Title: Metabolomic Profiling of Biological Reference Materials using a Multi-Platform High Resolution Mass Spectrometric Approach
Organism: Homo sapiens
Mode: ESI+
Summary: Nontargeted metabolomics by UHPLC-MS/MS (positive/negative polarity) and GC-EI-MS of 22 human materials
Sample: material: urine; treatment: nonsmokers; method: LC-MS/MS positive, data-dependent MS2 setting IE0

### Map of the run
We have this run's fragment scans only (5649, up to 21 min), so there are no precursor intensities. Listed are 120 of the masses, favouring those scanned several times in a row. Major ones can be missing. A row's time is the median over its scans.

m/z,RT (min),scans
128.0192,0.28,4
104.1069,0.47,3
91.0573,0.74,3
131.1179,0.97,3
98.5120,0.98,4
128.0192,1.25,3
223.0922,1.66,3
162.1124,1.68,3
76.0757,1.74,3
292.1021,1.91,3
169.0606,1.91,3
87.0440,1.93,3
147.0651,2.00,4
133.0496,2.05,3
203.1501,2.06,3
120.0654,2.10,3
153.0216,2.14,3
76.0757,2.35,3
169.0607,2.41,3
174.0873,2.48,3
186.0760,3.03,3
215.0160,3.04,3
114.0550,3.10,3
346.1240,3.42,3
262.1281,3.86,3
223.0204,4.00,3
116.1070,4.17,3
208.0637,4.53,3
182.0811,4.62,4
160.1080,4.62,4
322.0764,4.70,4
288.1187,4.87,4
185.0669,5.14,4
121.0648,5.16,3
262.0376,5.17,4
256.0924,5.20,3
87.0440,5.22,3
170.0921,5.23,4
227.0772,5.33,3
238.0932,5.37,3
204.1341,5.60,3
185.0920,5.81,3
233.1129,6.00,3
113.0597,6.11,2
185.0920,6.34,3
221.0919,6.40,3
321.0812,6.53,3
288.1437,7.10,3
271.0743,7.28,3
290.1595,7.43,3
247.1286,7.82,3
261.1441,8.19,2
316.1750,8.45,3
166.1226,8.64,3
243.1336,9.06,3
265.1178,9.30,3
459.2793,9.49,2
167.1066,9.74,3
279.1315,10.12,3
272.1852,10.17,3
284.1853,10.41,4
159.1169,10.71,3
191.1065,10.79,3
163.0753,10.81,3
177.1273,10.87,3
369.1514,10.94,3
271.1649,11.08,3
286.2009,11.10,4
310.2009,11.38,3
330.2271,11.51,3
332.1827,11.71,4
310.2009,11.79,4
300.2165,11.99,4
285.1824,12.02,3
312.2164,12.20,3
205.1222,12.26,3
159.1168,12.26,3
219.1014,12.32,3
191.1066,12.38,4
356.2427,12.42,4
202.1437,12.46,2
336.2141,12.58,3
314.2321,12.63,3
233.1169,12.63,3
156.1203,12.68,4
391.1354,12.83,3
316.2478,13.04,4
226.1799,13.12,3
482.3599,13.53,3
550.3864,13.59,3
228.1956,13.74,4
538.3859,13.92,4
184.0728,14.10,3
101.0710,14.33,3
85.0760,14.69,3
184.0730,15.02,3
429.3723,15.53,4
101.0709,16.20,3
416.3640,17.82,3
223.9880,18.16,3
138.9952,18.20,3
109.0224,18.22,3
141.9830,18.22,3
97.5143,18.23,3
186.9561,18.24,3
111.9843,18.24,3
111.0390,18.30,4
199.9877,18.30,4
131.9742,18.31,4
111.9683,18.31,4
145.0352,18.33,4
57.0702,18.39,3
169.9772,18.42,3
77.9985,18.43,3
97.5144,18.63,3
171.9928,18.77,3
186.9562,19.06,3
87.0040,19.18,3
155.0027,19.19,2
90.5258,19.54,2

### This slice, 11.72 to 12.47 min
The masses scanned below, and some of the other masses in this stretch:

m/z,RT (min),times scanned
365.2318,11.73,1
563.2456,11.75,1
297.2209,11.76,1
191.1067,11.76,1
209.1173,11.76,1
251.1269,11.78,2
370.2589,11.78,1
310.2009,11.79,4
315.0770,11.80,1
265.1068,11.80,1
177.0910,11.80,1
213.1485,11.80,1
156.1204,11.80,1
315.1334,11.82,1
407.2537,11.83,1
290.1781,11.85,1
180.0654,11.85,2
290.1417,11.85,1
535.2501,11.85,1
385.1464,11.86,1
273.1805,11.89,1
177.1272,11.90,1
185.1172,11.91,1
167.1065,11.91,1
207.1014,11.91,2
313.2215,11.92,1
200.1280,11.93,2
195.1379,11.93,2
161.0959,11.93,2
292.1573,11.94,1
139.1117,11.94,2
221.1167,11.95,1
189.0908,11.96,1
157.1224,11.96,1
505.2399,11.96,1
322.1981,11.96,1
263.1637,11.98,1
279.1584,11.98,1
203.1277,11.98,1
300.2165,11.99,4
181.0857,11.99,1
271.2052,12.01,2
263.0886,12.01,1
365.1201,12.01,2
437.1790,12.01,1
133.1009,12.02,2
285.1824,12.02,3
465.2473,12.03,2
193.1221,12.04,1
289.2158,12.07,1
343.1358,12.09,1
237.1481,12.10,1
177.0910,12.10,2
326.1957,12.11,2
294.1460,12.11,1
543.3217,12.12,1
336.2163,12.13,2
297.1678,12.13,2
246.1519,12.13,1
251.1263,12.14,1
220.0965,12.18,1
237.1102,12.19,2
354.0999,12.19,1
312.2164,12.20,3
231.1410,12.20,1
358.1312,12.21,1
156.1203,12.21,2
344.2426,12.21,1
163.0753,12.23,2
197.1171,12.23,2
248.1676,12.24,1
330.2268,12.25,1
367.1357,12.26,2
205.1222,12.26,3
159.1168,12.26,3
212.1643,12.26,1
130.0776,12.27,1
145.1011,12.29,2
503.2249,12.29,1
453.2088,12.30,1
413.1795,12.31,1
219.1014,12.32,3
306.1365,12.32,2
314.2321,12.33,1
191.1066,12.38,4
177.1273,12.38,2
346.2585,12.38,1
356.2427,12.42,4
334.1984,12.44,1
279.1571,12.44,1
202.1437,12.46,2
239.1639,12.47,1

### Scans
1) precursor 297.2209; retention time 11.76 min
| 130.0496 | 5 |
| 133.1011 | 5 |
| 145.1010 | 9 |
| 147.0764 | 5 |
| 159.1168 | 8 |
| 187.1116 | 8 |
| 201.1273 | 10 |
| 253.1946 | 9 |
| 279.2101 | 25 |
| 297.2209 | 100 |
Ion formula C21H29O+; adduct and structure open. Estimated probability 1.00. Likely class: Steroids and steroid derivatives.
Peak assignments: 297.2209: precursor; 279.2101: C21H27+; 253.1946: C19H25+; 201.1273: C14H17O+; 187.1116: C13H15O+; 159.1168: C12H15+; 145.1010: C11H13+; 133.1011: C10H13+

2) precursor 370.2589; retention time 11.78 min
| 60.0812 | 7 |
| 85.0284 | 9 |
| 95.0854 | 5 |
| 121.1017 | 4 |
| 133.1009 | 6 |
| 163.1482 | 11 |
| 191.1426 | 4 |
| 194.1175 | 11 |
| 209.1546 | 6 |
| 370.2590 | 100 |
CAR 13:2;O, C20H35NO5, [M+H]+; acylcarnitine by its class-specific fragments.
Peak assignments: 370.2590: precursor; 194.1175: C11H16NO2+; 191.1426: C13H19O+; 163.1482: C12H19+; 133.1009: C10H13+; 121.1017: C9H13+; 95.0854: C7H11+; 85.0284: C4H5O2+; 60.0812: C3H10N+

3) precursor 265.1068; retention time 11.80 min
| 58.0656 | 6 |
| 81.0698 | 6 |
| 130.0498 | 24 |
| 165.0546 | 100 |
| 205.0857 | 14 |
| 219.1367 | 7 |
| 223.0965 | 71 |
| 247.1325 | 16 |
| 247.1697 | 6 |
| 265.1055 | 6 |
C14H17O5+; most likely C14H16O5 as [M+H]+. No structure assigned. Estimated probability 0.72.
Peak assignments: 265.1055: precursor; 223.0965: C12H15O4+; 205.0857: C12H13O3+; 165.0546: C9H9O3+; 81.0698: C6H9+

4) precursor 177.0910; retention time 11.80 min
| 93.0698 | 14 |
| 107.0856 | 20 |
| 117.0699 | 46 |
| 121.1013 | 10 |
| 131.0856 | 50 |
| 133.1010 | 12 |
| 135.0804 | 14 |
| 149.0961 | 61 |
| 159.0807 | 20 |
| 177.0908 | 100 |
Ion formula C11H13O2+; adduct and structure open. Estimated probability 1.00.
Peak assignments: 177.0908: precursor; 159.0807: C11H11O+; 149.0961: C10H13O+; 135.0804: C9H11O+; 133.1010: C10H13+; 131.0856: C10H11+; 121.1013: C9H13+; 117.0699: C9H9+; 107.0856: C8H11+; 93.0698: C7H9+

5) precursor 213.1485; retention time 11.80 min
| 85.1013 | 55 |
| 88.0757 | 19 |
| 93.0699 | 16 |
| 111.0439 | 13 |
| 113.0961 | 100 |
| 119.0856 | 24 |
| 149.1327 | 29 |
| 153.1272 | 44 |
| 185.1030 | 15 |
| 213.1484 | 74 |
Ion formula C12H21O3+; adduct and structure open. Estimated probability 0.99.
Peak assignments: 213.1484: precursor; 153.1272: C10H17O+; 149.1327: C11H17+; 119.0856: C9H11+; 113.0961: C7H13O+; 111.0439: C6H7O2+; 93.0699: C7H9+; 85.1013: C6H13+

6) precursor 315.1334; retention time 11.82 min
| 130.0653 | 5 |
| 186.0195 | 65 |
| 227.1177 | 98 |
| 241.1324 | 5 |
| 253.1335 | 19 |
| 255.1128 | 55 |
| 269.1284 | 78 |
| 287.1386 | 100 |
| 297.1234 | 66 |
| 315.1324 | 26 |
C17H19N2O4+; most likely C17H18N2O4 as [M+H]+. No structure assigned. Estimated probability 0.95.
Peak assignments: 315.1324: precursor; 297.1234: C17H17N2O3+; 287.1386: C16H19N2O3+; 269.1284: C16H17N2O2+; 255.1128: C15H15N2O2+; 253.1335: C16H17N2O+; 227.1177: C14H15N2O+; 130.0653: C9H8N+

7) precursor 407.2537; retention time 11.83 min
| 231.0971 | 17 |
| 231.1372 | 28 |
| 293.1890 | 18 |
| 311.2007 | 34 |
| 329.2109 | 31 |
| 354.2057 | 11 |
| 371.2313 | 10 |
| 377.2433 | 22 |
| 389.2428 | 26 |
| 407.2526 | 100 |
C22H35N2O5+; most likely C22H34N2O5 as [M+H]+. No structure assigned. Estimated probability 0.93. Likely class: Steroids and steroid derivatives.
Peak assignments: 407.2526: precursor; 389.2428: C22H33N2O4+; 377.2433: C21H33N2O4+; 354.2057: C22H28NO3+; 329.2109: C21H29O3+; 311.2007: C21H27O2+; 293.1890: C21H25O+; 231.1372: C15H19O2+; 231.0971: C9H15N2O5+

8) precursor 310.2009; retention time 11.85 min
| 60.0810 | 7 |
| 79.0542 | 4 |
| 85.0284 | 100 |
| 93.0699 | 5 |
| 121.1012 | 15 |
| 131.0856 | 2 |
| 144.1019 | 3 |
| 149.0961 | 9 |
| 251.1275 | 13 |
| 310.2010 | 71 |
Lipid: CAR 10:3 (C17H27NO4, [M+H]+).
Peak assignments: 310.2010: precursor; 251.1275: C14H19O4+; 149.0961: C10H13O+; 121.1012: C9H13+; 93.0699: C7H9+; 85.0284: C4H5O2+; 79.0542: C6H7+; 60.0810: C3H10N+

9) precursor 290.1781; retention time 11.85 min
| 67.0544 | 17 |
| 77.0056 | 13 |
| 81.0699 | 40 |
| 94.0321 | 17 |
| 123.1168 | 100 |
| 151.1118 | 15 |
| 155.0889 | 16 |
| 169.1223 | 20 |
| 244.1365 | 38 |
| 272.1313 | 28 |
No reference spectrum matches. Ranked ion formulas (unconfirmed): C14H28NO3S+, score 0.83. If right, neutral C14H27NO3S, [M+H]+. If C14H28NO3S+: assigned ions: 244.1365 C12H22NO2S+, 169.1223 C10H17O2+, 155.0889 C9H15S+, 151.1118 C10H15O+, 123.1168 C9H15+, 94.0321 C2H8NOS+, 81.0699 C6H9+, 77.0056 C2H5OS+, 67.0544 C5H7+. Mass differences fit C2H6O to 244.1365.

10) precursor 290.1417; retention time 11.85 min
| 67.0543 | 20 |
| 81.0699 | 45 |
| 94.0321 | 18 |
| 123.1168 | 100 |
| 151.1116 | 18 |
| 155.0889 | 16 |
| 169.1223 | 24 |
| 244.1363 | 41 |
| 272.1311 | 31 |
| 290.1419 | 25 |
C13H24NO4S+; most likely C13H23NO4S as [M+H]+. No structure assigned. Estimated probability 0.81. Likely class: Carboxylic acids and derivatives.
Peak assignments: 290.1419: precursor; 272.1311: C13H22NO3S+; 244.1363: C12H22NO2S+; 169.1223: C10H17O2+; 155.0889: C9H15S+; 151.1116: C10H15O+; 123.1168: C9H15+; 94.0321: C2H8NOS+; 81.0699: C6H9+; 67.0543: C5H7+

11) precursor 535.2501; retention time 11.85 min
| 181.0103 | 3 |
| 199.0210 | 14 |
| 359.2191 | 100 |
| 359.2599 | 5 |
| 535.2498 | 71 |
C26H40NaO10+; most likely C26H40O10 as [M+Na]+. No structure assigned. Estimated probability 0.99.
Peak assignments: 535.2498: precursor; 359.2191: C20H32NaO4+; 199.0210: C6H8NaO6+

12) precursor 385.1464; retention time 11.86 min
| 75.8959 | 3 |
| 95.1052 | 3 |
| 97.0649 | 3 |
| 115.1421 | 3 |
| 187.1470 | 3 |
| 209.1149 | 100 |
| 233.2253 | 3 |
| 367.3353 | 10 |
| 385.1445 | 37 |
Tentative composition C16H26NaO9+. Estimated probability 0.71.
Peak assignments: 385.1445: precursor; 209.1149: C10H18NaO3+

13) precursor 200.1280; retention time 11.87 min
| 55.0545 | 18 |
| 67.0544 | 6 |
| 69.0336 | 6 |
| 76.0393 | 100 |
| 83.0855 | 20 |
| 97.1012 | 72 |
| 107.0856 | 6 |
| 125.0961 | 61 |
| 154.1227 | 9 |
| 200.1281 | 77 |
Ion formula C10H18NO3+; adduct and structure open. Estimated probability 1.00. Likely class: Carboxylic acids and derivatives.
Peak assignments: 200.1281: precursor; 154.1227: C9H16NO+; 125.0961: C8H13O+; 107.0856: C8H11+; 97.1012: C7H13+; 83.0855: C6H11+; 76.0393: C2H6NO2+; 69.0336: C4H5O+; 67.0544: C5H7+; 55.0545: C4H7+

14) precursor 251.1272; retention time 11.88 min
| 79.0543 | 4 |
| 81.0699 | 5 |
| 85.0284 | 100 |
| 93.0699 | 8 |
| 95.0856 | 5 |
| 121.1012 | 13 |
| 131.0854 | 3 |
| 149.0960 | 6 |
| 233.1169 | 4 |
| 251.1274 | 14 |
Tentative composition C14H19O4+. This ion alone may not settle the call. Estimated probability 0.55.
Peak assignments: 251.1274: precursor; 149.0960: C10H13O+; 121.1012: C9H13+; 95.0856: C7H11+; 93.0699: C7H9+; 85.0284: C4H5O2+; 81.0699: C6H9+; 79.0543: C6H7+

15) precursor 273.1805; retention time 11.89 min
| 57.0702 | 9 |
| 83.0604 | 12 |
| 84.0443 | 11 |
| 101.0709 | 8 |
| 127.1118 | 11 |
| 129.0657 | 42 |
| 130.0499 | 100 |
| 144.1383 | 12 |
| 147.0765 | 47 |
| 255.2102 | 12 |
Level 2: C13H24N2O4 | [M+H]+ | CCCCCCCC(=O)NC(CCC(N)=O)C(=O)O.
Peak assignments: 147.0765: C5H11N2O3+ (piece *NC(CCC(N)=O)C(=O)O); 144.1383: C8H18NO+ (piece *NC(=O)CCCCCCC); 130.0499: C5H8NO3+ (piece *C(CCC(N)=O)C(=O)O); 129.0657: C5H9N2O2+; 127.1118: C8H15O+ (piece *C(=O)CCCCCCC); 101.0709: C4H9N2O+; 84.0443: C4H6NO+; 83.0604: C4H7N2+; 57.0702: C4H9+ (piece *CCCC)

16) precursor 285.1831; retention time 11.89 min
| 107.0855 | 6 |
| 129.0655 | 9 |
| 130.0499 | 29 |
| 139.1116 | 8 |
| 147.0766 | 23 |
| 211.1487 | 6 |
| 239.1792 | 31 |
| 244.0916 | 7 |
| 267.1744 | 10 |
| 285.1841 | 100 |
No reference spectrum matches. Formula: undetermined. Small ions: 139.1116 C9H15O+, 107.0855 C8H11+.

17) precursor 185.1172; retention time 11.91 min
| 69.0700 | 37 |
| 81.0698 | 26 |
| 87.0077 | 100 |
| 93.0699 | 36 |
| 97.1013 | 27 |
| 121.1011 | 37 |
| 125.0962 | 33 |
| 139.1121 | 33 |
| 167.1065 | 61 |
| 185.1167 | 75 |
C10H17O3+; most likely C10H16O3 as [M+H]+. No structure assigned. Estimated probability 0.85.
Peak assignments: 185.1167: precursor; 167.1065: C10H15O2+; 139.1121: C9H15O+; 125.0962: C8H13O+; 121.1011: C9H13+; 97.1013: C7H13+; 93.0699: C7H9+; 87.0077: C3H3O3+; 81.0698: C6H9+; 69.0700: C5H9+
Chance of each structure for C10H16O3 [M+H]+: CCCCCC1CC(O)=CC(=O)O1 (in silico) (0.12); 2-hexyl-3-hydroxy-2H-furan-5-one, CCCCCCC1OC(=O)C=C1O (0.05); 3-hydroxy-2-pentyl-2,3-dihydropyran-6-one, CCCCCC1OC(=O)C=CC1O (0.03); something else (0.80)

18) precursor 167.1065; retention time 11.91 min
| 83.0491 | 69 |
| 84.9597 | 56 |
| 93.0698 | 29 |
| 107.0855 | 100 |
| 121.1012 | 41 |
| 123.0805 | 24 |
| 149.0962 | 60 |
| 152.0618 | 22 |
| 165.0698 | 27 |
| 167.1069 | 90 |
Appears at about the same time as scan 17, and together they fit one molecule, C10H16O3, as [M+H]+ there and [M+H-H2O]+ here. The ion is then C10H15O2+.
Peak assignments: 167.1069: precursor; 149.0962: C10H13O+; 123.0805: C8H11O+; 121.1012: C9H13+; 107.0855: C8H11+; 93.0698: C7H9+; 83.0491: C5H7O+

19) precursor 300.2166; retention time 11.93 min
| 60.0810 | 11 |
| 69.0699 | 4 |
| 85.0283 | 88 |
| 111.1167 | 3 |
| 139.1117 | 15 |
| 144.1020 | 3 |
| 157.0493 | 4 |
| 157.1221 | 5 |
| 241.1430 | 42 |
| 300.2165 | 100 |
Level 3: CAR 9:1 | C16H29NO4 | [M+H]+.
Peak assignments: 300.2165: precursor; 241.1430: C13H21O4+; 157.1221: C9H17O2+; 157.0493: C7H9O4+; 139.1117: C9H15O+; 85.0283: C4H5O2+; 69.0699: C5H9+; 60.0810: C3H10N+

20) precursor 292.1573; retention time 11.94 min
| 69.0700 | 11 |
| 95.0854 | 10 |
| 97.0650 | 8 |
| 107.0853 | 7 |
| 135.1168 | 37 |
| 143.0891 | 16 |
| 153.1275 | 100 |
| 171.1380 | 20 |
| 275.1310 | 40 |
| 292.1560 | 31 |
Ion formula C13H26NO4S+; adduct and structure open. Estimated probability 0.99. Likely class: Carboxylic acids and derivatives.
Peak assignments: 292.1560: precursor; 275.1310: C13H23O4S+; 171.1380: C10H19O2+; 153.1275: C10H17O+; 143.0891: C8H15S+; 135.1168: C10H15+; 107.0853: C8H11+; 97.0650: C6H9O+; 95.0854: C7H11+; 69.0700: C5H9+

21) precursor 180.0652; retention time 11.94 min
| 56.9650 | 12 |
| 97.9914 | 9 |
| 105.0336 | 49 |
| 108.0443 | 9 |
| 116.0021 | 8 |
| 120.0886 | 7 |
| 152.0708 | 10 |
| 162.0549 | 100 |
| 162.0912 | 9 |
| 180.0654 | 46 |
C9H10NO3+; most likely C9H9NO3 as [M+H]+. No structure assigned. Estimated probability 0.85.
Peak assignments: 180.0654: precursor; 162.0549: C9H8NO2+; 152.0708: C8H10NO2+; 108.0443: C6H6NO+; 105.0336: C7H5O+
Chance of each structure for C9H9NO3 [M+H]+: Adrenochrome, CN1CC(O)C2=CC(=O)C(=O)C=C21 (0.32); 3-hydroxy-2-methyl-2,3-dihydro-1H-indole-5,6-dione, CC1NC2=CC(=O)C(=O)C=C2C1O (0.07); CN1C(=O)C2C3C=CC3(O)C2C1=O (0.07); something else (0.54)

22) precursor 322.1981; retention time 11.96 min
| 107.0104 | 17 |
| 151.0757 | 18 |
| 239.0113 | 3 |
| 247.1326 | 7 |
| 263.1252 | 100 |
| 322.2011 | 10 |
Elutes with scan 19, and together they fit one molecule, C16H29NO4, as [M+H]+ there and [M+Na]+ here. That would make the ion C16H29NNaO4+.
Peak assignments: 322.2011: precursor; 263.1252: C13H20NaO4+; 151.0757: C9H11O2+; 107.0104: C4H4NaO2+

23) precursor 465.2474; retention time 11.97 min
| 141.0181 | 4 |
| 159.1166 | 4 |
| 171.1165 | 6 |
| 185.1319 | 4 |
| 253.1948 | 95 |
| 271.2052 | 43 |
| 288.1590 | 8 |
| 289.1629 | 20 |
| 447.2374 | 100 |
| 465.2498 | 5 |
Tentative composition C25H37O8+. Estimated probability 0.58.
Peak assignments: 465.2498: precursor; 447.2374: C25H35O7+; 271.2052: C19H27O+; 253.1948: C19H25+; 185.1319: C14H17+; 171.1165: C13H15+; 141.0181: C6H5O4+

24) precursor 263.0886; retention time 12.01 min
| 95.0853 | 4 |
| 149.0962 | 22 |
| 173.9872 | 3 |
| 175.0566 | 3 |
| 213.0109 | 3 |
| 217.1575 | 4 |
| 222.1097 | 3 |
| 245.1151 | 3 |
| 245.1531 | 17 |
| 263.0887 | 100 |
Tentative composition C12H16NaO5+.

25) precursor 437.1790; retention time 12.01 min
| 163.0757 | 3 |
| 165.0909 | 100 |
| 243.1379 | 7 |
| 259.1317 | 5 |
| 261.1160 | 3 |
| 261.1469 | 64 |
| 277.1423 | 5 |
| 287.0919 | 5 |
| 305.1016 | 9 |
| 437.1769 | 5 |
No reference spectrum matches. Ranked ion formulas (unconfirmed): C21H26N4NaO5+, score 0.09. Mass differences fit C6H8O6 to 261.1469.

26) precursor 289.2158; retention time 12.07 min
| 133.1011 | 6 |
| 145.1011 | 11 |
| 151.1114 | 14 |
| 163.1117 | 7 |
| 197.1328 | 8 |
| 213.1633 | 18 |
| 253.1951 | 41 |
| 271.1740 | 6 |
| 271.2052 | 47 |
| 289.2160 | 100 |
Tentatively Dehydroepiandrosterone, CC12CCC3C(CC=C4CC(O)CCC43C)C1CCC2=O or a related isomer (C19H28O2, [M+H]+). Estimated probability 0.63. Likely class: Steroids and steroid derivatives.
Peak assignments: 289.2160: precursor; 271.2052: C19H27O+; 253.1951: C19H25+; 213.1633: C16H21+; 163.1117: C11H15O+; 151.1114: C10H15O+; 145.1011: C11H13+; 133.1011: C10H13+
Chance of each structure for C19H28O2 [M+H]+: Dehydroepiandrosterone, CC12CCC3C(CC=C4CC(O)CCC43C)C1CCC2=O (0.40); CC12CCC3C(CCC4=CCC(O)CC43C)C1CCC2=O (0.08); CC1(O)CCC2C(=CCC3C2CCC2(C)C(=O)CCC32)C1 (0.07); something else (0.45)

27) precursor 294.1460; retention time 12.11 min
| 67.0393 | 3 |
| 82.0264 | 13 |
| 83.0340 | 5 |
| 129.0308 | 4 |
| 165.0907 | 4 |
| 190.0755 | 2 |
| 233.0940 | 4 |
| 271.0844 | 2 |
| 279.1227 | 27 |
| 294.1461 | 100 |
Tentative composition C17H21NNaO2+. Estimated probability 0.51.
Peak assignments: 294.1461: precursor; 279.1227: C16H18NNaO2+•; 233.0940: C15H14NaO+; 165.0907: C10H13O2+; 129.0308: C7H6NaO+; 82.0264: C2H5NNaO+

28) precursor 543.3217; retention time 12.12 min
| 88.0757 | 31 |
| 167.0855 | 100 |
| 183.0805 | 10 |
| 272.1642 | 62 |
Tentative composition C34H43N2O4+. Estimated probability 0.69. Likely class: Benzene and substituted derivatives.
Peak assignments: 272.1642: C17H22NO2+; 183.0805: C13H11O+; 167.0855: C13H11+; 88.0757: C4H10NO+

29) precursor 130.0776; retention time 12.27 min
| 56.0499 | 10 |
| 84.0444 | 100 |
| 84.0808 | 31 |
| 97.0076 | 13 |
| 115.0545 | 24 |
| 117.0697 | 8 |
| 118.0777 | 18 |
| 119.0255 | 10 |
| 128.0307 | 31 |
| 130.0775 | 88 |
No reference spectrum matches. Formula: undetermined. Small ions: 117.0697 C9H9+, 115.0545 C9H7+.

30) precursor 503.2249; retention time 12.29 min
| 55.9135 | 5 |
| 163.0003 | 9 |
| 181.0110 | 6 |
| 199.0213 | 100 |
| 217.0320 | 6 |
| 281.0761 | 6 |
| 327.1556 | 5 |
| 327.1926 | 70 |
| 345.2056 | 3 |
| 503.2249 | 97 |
C25H36NaO9+; most likely C25H36O9 as [M+Na]+. No structure assigned. Estimated probability 0.84.
Peak assignments: 503.2249: precursor; 327.1926: C19H28NaO3+; 327.1556: C18H24NaO4+; 217.0320: C6H10NaO7+; 199.0213: C6H8NaO6+; 181.0110: C6H6NaO5+; 163.0003: C6H4NaO4+
Chance of each structure for C25H36O9 [M+Na]+: 11-Oxo-androsterone glucuronide, CC12CC(=O)C3C(CCC4CC(OC5OC(C(=O)O)C(O)C(O)C5O)CCC43C)C1CCC2=O (0.21); something else (0.79)

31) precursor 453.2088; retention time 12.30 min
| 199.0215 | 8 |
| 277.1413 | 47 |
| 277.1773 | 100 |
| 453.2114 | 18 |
C21H34NaO9+; most likely C21H34O9 as [M+Na]+. No structure assigned. Estimated probability 0.86.
Peak assignments: 453.2114: precursor; 277.1773: C15H26NaO3+; 277.1413: C14H22NaO4+; 199.0215: C6H8NaO6+

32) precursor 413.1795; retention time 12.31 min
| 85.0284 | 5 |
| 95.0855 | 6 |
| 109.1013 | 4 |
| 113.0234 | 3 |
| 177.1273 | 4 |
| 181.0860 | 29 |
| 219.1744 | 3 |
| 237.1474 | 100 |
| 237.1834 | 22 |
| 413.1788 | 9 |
C18H30NaO9+; most likely C18H30O9 as [M+Na]+. No structure assigned.

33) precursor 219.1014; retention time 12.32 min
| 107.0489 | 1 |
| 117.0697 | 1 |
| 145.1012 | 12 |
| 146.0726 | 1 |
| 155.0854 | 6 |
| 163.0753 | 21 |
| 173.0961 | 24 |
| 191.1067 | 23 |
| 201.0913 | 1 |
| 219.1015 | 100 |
Ion formula C13H15O3+; adduct and structure open. Estimated probability 1.00. Likely class: Phenylpropanoic acids.
Peak assignments: 219.1015: precursor; 191.1067: C12H15O2+; 173.0961: C12H13O+; 163.0753: C10H11O2+; 155.0854: C12H11+; 145.1012: C11H13+

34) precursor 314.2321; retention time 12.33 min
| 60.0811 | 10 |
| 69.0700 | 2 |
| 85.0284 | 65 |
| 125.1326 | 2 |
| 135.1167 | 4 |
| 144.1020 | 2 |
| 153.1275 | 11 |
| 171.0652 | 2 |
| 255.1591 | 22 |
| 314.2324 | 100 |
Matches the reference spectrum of CAR 10:1: C17H32NO4, ion [M]+. Compound class: acylcarnitine.
Peak assignments: 314.2324: precursor; 255.1591: C14H23O4+; 153.1275: C10H17O+; 135.1167: C10H15+; 85.0284: C4H5O2+; 60.0811: C3H10N+

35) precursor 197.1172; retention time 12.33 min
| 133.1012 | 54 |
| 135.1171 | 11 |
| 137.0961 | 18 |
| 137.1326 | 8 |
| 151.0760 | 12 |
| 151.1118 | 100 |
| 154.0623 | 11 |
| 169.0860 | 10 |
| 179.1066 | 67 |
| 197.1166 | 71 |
C11H17O3+; most likely C11H16O3 as [M+H]+. No structure assigned. Estimated probability 0.72.
Peak assignments: 197.1166: precursor; 179.1066: C11H15O2+; 169.0860: C9H13O3+; 154.0623: C8H10O3+•; 151.1118: C10H15O+; 151.0760: C9H11O2+; 137.0961: C9H13O+; 135.1171: C10H15+; 133.1012: C10H13+

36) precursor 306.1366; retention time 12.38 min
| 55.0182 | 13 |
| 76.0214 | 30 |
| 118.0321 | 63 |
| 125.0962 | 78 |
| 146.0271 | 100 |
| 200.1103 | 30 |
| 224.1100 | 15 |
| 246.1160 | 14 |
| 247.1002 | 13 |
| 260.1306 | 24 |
C13H24NO5S+; most likely C13H23NO5S as [M+H]+. No structure assigned. Estimated probability 0.95. Likely class: Carboxylic acids and derivatives.
Peak assignments: 260.1306: C12H22NO3S+; 247.1002: C11H19O4S+; 246.1160: C11H20NO3S+; 224.1100: C12H18NOS+; 200.1103: C10H18NOS+; 146.0271: C5H8NO2S+; 125.0962: C8H13O+; 118.0321: C4H8NOS+; 76.0214: C2H6NS+; 55.0182: C3H3O+

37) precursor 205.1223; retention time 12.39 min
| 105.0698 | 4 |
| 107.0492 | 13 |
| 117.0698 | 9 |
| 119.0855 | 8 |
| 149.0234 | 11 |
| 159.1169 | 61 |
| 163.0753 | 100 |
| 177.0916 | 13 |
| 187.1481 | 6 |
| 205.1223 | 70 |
Ion formula C13H17O2+; adduct and structure open. Estimated probability 1.00. Likely class: Phenylpropanoic acids.
Peak assignments: 205.1223: precursor; 177.0916: C11H13O2+; 163.0753: C10H11O2+; 159.1169: C12H15+; 119.0855: C9H11+; 117.0698: C9H9+; 107.0492: C7H7O+; 105.0698: C8H9+

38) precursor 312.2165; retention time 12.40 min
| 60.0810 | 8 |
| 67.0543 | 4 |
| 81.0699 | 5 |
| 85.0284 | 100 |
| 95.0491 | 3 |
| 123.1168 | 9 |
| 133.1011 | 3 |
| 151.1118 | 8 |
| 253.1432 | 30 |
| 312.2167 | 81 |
Fragments are those of a acylcarnitine. Mass fits CAR 10:2, C17H29NO4, as [M+H]+.
Peak assignments: 312.2167: precursor; 253.1432: C14H21O4+; 151.1118: C10H15O+; 123.1168: C9H15+; 85.0284: C4H5O2+; 81.0699: C6H9+; 67.0543: C5H7+; 60.0810: C3H10N+

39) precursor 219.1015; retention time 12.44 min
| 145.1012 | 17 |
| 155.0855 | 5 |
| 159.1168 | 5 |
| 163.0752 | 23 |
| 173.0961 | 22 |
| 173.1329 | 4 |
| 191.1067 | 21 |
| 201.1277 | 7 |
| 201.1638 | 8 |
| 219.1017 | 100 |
Ion formula C13H15O3+; adduct and structure open. Estimated probability 1.00. Likely class: Phenylpropanoic acids.
Peak assignments: 219.1017: precursor; 191.1067: C12H15O2+; 173.0961: C12H13O+; 163.0752: C10H11O2+; 155.0855: C12H11+; 145.1012: C11H13+

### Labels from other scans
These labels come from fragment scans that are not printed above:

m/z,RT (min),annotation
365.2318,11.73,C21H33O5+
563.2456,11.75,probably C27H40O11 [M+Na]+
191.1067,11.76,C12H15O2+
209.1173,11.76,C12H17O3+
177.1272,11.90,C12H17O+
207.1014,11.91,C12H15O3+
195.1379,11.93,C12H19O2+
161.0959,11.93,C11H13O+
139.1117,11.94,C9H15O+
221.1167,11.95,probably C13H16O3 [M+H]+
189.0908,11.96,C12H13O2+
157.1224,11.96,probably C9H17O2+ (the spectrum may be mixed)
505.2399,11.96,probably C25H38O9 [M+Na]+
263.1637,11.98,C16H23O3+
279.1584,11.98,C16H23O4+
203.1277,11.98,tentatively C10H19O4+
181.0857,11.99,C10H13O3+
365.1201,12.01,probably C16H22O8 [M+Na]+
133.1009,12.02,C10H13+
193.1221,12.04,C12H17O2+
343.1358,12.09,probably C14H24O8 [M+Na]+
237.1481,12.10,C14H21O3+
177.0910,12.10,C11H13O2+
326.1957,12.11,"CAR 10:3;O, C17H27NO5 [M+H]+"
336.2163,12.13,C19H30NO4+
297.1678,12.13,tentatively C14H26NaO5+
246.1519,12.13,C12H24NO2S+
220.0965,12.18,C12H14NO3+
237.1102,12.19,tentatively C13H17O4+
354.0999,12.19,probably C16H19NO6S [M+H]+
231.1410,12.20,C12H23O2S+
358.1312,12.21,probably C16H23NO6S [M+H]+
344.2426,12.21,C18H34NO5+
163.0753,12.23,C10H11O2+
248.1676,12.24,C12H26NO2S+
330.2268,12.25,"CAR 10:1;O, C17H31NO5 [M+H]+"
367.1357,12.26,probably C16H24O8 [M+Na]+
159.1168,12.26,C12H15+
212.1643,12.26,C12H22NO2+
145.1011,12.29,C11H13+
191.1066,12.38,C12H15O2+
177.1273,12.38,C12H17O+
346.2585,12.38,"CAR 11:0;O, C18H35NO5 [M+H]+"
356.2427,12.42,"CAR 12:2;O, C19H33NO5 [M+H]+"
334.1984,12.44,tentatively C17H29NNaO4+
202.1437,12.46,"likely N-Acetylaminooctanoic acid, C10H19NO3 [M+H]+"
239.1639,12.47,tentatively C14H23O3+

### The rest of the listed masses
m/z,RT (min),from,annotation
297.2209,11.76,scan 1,C21H29O+
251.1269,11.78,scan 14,tentatively C14H19O4+
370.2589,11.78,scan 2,"CAR 13:2;O, C20H35NO5 [M+H]+"
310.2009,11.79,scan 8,"CAR 10:3, C17H27NO4 [M+H]+"
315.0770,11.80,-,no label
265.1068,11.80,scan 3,probably C14H16O5 [M+H]+
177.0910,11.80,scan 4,C11H13O2+
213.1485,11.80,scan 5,C12H21O3+
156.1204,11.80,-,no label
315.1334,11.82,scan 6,probably C17H18N2O4 [M+H]+
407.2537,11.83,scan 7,probably C22H34N2O5 [M+H]+
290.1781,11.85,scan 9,no label
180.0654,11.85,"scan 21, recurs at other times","probably C9H9NO3 [M+H]+ (perhaps background, or a peak's tail)"
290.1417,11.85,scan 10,probably C13H23NO4S [M+H]+
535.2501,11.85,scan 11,probably C26H40O10 [M+Na]+
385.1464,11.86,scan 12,tentatively C16H26NaO9+
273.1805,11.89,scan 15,"putatively CCCCCCCC(=O)NC(CCC(N)=O)C(=O)O, C13H24N2O4 [M+H]+"
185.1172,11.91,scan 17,probably C10H16O3 [M+H]+
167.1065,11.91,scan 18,C10H15O2+
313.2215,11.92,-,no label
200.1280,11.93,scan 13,C10H18NO3+
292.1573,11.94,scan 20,C13H26NO4S+
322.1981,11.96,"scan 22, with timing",probably [M+Na]+ of the molecule that gives 300.2165 (CAR 9:1)
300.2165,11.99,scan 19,"CAR 9:1, C16H29NO4 [M+H]+"
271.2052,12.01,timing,probably [M+H-H2O]+ of the molecule that gives 289.2158 (tentatively Dehydroepiandrosterone or an isomer)
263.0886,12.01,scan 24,tentatively C12H16NaO5+
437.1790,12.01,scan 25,no label
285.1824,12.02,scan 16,no label
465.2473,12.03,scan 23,tentatively C25H37O8+
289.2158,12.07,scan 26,"tentatively Dehydroepiandrosterone or an isomer, C19H28O2 [M+H]+"
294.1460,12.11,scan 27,tentatively C17H21NNaO2+
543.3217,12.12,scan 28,tentatively C34H43N2O4+
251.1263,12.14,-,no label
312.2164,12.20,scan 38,"CAR 10:2, C17H29NO4 [M+H]+"
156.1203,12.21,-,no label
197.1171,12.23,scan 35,probably C11H16O3 [M+H]+
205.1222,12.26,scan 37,C13H17O2+
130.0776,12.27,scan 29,no label
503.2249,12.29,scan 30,probably C25H36O9 [M+Na]+
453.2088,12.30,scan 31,probably C21H34O9 [M+Na]+
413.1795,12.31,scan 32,probably C18H30O9 [M+Na]+
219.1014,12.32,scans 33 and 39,C13H15O3+
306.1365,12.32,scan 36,probably C13H23NO5S [M+H]+
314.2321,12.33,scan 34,"putatively CAR 10:1, C17H32NO4 [M]+"
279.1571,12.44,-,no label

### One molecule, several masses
- At 11.99 min, 2 masses probably come from one molecule, CAR 9:1 (C16H29NO4): 300.2165 [M+H]+ and 322.1981 [M+Na]+.
- At 12.07 min, 2 masses probably come from one molecule, tentatively Dehydroepiandrosterone or an isomer (C19H28O2): 289.2158 [M+H]+ and 271.2052 [M+H-H2O]+.